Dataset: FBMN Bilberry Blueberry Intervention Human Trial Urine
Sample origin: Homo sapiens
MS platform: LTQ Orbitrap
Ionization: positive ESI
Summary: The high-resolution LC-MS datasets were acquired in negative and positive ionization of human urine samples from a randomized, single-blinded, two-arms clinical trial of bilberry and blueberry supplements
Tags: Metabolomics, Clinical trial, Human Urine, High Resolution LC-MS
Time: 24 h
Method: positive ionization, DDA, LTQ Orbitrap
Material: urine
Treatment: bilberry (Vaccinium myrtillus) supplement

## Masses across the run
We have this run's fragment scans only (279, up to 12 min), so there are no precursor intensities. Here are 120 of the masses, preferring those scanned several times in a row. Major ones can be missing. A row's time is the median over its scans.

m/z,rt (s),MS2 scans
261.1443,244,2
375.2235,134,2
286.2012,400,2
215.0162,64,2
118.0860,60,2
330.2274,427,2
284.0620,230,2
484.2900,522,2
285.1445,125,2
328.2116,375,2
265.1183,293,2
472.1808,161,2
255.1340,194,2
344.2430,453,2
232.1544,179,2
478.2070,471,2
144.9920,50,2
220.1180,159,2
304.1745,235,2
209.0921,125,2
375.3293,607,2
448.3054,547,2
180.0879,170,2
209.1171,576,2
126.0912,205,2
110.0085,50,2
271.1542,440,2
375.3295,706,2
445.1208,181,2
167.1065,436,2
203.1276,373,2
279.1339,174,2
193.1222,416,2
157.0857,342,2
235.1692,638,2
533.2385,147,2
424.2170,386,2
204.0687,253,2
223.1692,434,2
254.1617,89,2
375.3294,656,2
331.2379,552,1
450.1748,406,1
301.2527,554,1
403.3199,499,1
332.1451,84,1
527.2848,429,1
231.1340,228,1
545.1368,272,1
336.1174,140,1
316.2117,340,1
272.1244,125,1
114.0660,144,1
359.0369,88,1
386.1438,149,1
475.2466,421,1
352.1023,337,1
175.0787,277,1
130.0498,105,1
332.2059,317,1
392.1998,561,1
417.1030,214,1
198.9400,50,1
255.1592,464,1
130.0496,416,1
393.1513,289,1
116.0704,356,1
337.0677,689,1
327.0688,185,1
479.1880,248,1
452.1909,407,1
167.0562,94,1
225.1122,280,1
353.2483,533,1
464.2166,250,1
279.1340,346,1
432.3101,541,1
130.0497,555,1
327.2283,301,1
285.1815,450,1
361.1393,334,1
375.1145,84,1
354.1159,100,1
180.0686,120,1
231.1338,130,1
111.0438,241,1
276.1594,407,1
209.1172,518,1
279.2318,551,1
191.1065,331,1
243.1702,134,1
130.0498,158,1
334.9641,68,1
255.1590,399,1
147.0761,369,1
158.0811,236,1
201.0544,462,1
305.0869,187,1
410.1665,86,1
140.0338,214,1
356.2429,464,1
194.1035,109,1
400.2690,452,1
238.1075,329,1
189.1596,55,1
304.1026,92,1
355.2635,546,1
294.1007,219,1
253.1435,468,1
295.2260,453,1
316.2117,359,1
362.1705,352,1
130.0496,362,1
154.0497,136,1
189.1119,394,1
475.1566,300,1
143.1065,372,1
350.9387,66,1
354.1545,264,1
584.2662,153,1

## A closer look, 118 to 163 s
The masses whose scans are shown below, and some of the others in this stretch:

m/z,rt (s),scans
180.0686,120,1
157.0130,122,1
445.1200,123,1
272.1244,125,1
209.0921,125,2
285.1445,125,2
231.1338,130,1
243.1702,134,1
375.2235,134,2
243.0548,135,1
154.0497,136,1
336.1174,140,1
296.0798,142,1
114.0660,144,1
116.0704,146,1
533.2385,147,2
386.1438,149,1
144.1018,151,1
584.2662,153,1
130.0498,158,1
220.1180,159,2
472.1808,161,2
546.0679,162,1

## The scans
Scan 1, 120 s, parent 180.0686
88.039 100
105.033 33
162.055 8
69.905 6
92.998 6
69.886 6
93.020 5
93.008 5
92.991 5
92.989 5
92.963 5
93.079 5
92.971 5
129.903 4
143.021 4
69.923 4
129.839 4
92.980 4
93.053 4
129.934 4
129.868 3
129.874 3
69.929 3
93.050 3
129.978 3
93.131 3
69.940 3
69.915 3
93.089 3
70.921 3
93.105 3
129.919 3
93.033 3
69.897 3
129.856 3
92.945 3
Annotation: Ion C6H14NO3S+, likely [M+H]+ of C6H13NO3S; structure open.
Candidates for C6H13NO3S [M+H]+, with the chance of each:
S-Propylcysteine sulphoxide, CCC[S+]([O-])CC(N)C(=O)O: 10%
other: 90%
Peaks:
m/z 88.039 C3H6NO2+

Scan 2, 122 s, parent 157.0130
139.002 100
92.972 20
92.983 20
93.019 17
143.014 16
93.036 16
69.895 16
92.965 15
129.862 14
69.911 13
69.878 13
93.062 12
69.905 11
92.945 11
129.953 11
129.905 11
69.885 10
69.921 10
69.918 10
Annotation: Ion C6H5O5+, likely [M+H]+ of C6H4O5; structure open. Much of the strong signal is not assigned to this ion.

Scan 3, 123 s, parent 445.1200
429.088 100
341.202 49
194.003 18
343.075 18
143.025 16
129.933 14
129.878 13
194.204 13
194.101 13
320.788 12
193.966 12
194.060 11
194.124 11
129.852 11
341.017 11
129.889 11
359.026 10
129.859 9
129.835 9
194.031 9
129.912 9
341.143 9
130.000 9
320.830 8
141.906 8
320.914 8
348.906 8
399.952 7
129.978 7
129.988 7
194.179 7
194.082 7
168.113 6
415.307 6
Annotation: Likely siloxane background ion. This scan alone may not settle the call.

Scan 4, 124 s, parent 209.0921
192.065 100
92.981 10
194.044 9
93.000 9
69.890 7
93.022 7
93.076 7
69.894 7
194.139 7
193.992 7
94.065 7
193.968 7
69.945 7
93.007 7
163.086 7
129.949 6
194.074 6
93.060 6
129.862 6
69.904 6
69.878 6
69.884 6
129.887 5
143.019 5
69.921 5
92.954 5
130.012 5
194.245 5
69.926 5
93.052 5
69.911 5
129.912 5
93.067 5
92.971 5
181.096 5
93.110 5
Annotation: Ion C10H13N2O3+, likely [M+H]+ of C10H12N2O3; structure open.
Peaks:
m/z 93.007 C4HN2O+
m/z 94.065 C6H8N+
m/z 163.086 C9H11N2O+
m/z 181.096 C9H13N2O2+
m/z 192.065 C10H10NO3+

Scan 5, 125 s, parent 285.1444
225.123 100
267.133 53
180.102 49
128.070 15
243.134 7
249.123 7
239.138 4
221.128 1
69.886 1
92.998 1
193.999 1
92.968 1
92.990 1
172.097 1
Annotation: Ion C13H21N2O5+, likely [M+H]+ of C13H20N2O5; structure open.
Peaks:
m/z 128.070 C6H10NO2+
m/z 180.102 C10H14NO2+
m/z 225.123 C11H17N2O3+
m/z 239.138 C12H19N2O3+
m/z 243.134 C11H19N2O4+
m/z 249.123 C13H17N2O3+
m/z 267.133 C13H19N2O4+

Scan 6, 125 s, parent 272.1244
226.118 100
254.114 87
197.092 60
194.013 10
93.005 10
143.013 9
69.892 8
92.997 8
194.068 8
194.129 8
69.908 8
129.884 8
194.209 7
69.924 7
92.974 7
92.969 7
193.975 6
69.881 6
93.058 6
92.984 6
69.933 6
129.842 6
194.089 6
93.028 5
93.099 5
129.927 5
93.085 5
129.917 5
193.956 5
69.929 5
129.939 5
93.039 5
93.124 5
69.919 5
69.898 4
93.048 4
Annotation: Best ion formula, uncertain: C11H18N3O5+.
Peaks:
m/z 197.092 C9H13N2O3+
m/z 226.118 C10H16N3O3+
m/z 254.114 C11H16N3O4+

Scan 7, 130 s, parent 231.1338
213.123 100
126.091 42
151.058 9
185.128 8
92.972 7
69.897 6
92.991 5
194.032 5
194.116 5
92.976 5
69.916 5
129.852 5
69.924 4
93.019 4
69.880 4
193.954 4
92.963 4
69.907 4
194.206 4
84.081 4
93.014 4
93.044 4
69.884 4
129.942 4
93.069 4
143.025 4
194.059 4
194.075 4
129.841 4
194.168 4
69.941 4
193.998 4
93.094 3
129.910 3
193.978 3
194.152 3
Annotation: Ion C10H19N2O4+, likely [M+H]+ of C10H18N2O4; structure open.
Candidates for C10H18N2O4 [M+H]+, with the chance of each:
CC(=O)NC1CN2CCC(O)C2C(O)C1O: 19%
2-amino-4-morpholin-4-yl-6,8-dioxabicyclo[3.2.1]octan-3-ol, NC1C2COC(O2)C(N2CCOCC2)C1O: 7%
other: 74%
Peaks:
m/z 84.081 C5H10N+
m/z 93.044 C5H5N2+
m/z 126.091 C7H12NO+
m/z 185.128 C9H17N2O2+
m/z 213.123 C10H17N2O3+

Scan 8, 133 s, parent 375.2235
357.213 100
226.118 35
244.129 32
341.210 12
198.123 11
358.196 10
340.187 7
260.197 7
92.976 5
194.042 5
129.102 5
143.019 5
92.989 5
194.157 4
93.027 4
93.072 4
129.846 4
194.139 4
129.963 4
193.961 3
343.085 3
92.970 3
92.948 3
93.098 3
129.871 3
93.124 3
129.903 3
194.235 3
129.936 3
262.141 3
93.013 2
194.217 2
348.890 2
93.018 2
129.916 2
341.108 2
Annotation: Ion C16H31N4O6+, likely [M+H]+ of C16H30N4O6; structure open.
Candidates for C16H30N4O6 [M+H]+, with the chance of each:
Lys-Asp-Ile, CCC(C)C(NC(=O)C(CC(=O)O)NC(=O)C(N)CCCCN)C(=O)O: 13%
Asp-Lys-Ile, CCC(C)C(NC(=O)C(CCCCN)NC(=O)C(N)CC(=O)O)C(=O)O: 11%
Asp-Lys-Leu, CC(C)CC(NC(=O)C(CCCCN)NC(=O)C(N)CC(=O)O)C(=O)O: 11%
Lys-Asp-Leu, CC(C)CC(NC(=O)C(CC(=O)O)NC(=O)C(N)CCCCN)C(=O)O: 10%
other: 55%
Peaks:
m/z 129.102 C6H13N2O+
m/z 198.123 C9H16N3O2+
m/z 226.118 C10H16N3O3+
m/z 244.129 C10H18N3O4+
m/z 260.197 C12H26N3O3+
m/z 340.187 C16H26N3O5+
m/z 357.213 C16H29N4O5+
m/z 358.196 C16H28N3O6+

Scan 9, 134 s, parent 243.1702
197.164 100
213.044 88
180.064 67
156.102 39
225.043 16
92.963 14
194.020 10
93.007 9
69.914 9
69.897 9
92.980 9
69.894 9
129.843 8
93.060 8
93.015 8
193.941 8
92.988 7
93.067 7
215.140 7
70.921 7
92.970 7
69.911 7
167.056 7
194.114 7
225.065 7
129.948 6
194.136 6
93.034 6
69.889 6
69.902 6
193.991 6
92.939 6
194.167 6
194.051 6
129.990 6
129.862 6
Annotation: Best ion formula, uncertain: C12H23N2O3+. Much of the strong signal is not assigned to this ion.

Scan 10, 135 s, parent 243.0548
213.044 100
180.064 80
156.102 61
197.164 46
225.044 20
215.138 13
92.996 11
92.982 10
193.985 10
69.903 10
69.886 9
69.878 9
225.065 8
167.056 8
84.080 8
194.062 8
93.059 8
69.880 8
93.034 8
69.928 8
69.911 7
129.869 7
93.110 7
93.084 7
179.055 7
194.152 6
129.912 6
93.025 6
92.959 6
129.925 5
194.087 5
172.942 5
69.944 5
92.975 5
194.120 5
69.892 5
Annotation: Neutral losses: H2O to 225.044, CH2O to 213.044. Formula: undetermined. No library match.

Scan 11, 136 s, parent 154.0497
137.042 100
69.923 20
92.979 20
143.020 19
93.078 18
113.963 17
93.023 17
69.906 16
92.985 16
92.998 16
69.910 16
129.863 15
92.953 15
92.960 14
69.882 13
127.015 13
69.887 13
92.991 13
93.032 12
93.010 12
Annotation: Best ion formula, uncertain: C7H8NO3+. Much of the strong signal is not assigned to this ion.

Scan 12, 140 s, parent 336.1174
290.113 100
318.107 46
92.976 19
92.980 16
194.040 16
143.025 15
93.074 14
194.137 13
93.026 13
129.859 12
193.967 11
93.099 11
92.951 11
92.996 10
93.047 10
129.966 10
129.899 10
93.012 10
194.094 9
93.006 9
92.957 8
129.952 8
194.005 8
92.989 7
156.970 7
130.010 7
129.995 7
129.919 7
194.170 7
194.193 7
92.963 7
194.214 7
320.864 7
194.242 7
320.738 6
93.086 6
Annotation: Best ion formula, uncertain: C15H18N3O6+. This scan alone may not settle the call.
Candidates for C15H17N3O6 [M+H]+, with the chance of each:
COC1=C(C)C(=O)C2=C(C1=O)C(CC(=O)ON)C1(O)C3NC3CN21: 8%
2-[(6,7-dimethoxyquinazolin-4-yl)amino]pentanedioic acid, COc1cc2ncnc(NC(CCC(=O)O)C(=O)O)c2cc1OC: 3%
other: 89%
Peaks:
m/z 194.040 C4H8N3O6+
m/z 290.113 C14H16N3O4+
m/z 318.107 C15H16N3O5+

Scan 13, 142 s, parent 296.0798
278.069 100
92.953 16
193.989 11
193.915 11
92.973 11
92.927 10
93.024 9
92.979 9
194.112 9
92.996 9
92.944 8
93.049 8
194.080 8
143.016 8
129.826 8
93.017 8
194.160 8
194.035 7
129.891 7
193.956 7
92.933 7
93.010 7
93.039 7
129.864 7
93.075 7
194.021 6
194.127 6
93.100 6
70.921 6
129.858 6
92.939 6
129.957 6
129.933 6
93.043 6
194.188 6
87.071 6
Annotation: Neutral losses: H2O to 278.069. Ranked ion formulas (unconfirmed): C10H18NO7S+, score 0.11. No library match.

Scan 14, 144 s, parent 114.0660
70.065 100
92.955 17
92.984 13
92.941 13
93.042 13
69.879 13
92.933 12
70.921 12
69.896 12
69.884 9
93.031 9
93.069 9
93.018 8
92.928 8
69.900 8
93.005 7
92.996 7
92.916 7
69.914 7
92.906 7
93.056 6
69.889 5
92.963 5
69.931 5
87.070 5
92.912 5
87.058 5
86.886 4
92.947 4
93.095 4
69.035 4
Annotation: Ion C4H8N3O+, likely [M+H]+ of C4H7N3O; structure open. Much of the strong signal is not assigned to this ion.

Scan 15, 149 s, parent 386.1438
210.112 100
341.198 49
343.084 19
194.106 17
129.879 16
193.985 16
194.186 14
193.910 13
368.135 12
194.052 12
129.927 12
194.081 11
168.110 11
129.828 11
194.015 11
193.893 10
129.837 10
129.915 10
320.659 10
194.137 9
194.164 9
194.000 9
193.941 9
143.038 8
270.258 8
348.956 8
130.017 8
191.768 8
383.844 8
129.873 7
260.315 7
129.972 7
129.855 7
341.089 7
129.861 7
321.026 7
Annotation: Best ion formula, uncertain: C17H24NO9+. Much of the strong signal is not assigned to this ion.

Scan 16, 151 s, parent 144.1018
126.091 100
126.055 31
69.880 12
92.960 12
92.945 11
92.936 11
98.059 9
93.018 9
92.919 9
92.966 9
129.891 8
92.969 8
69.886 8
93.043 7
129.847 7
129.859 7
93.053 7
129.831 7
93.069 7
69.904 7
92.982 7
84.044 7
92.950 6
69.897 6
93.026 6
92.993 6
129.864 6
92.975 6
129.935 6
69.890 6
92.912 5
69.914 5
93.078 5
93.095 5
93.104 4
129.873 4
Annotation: Ion formula C7H14NO2+; adduct and structure open.
Peaks:
m/z 84.044 C4H6NO+
m/z 98.059 C5H8NO+
m/z 126.091 C7H12NO+

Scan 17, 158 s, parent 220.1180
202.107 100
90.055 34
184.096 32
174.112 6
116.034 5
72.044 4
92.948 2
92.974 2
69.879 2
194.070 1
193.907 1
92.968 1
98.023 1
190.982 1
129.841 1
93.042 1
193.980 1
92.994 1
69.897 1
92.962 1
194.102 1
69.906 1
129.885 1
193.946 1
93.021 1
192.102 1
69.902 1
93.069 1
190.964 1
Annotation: Likely pantothenic acid, CC(C)(CO)C(O)C(=O)NCCC(=O)O (C9H17NO5, [M+H]+). Likely class: Organooxygen compounds.
Candidates for C9H17NO5 [M+H]+, with the chance of each:
pantothenic acid, CC(C)(CO)C(O)C(=O)NCCC(=O)O: 79%
CC(C)(CO)C(O)C(=O)OCCC(N)=O: 3%
other: 18%
Peaks:
m/z 72.044 C3H6NO+
m/z 90.055 C3H8NO2+
m/z 116.034 C4H6NO3+ (*C(=O)NCCC(=O)O)
m/z 174.112 C8H16NO3+
m/z 184.096 C9H14NO3+
m/z 202.107 C9H16NO4+

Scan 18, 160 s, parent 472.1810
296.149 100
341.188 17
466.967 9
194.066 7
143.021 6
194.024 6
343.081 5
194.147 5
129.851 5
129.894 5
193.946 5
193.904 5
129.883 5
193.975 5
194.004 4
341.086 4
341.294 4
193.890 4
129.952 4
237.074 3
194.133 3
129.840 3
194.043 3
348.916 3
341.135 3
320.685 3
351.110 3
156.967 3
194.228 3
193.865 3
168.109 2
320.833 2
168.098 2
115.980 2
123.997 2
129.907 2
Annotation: Best ion formula, uncertain: C21H30NO11+.
Peaks:
m/z 194.066 C6H12NO6+
m/z 296.149 C15H22NO5+
m/z 343.081 C18H15O7+

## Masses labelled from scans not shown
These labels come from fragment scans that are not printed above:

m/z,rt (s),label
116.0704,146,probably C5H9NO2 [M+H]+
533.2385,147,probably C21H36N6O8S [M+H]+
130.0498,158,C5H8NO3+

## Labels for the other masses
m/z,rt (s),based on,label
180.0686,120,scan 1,probably C6H13NO3S [M+H]+
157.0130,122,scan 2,probably C6H4O5 [M+H]+ (the spectrum may be mixed)
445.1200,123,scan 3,probably a siloxane background ion
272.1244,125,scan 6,tentatively C11H18N3O5+
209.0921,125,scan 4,probably C10H12N2O3 [M+H]+
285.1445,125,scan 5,probably C13H20N2O5 [M+H]+
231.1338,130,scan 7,probably C10H18N2O4 [M+H]+
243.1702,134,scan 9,tentatively C12H23N2O3+ (the spectrum may be mixed)
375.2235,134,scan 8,probably C16H30N4O6 [M+H]+
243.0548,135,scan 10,unknown
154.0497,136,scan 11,tentatively C7H8NO3+ (the spectrum may be mixed)
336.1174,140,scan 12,tentatively C15H18N3O6+
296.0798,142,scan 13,unknown
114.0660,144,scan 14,probably C4H7N3O [M+H]+ (the spectrum may be mixed)
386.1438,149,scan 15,tentatively C17H24NO9+ (the spectrum may be mixed)
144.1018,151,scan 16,C7H14NO2+
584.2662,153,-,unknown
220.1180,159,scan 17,"likely pantothenic acid, C9H17NO5 [M+H]+"
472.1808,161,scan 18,tentatively C21H30NO11+
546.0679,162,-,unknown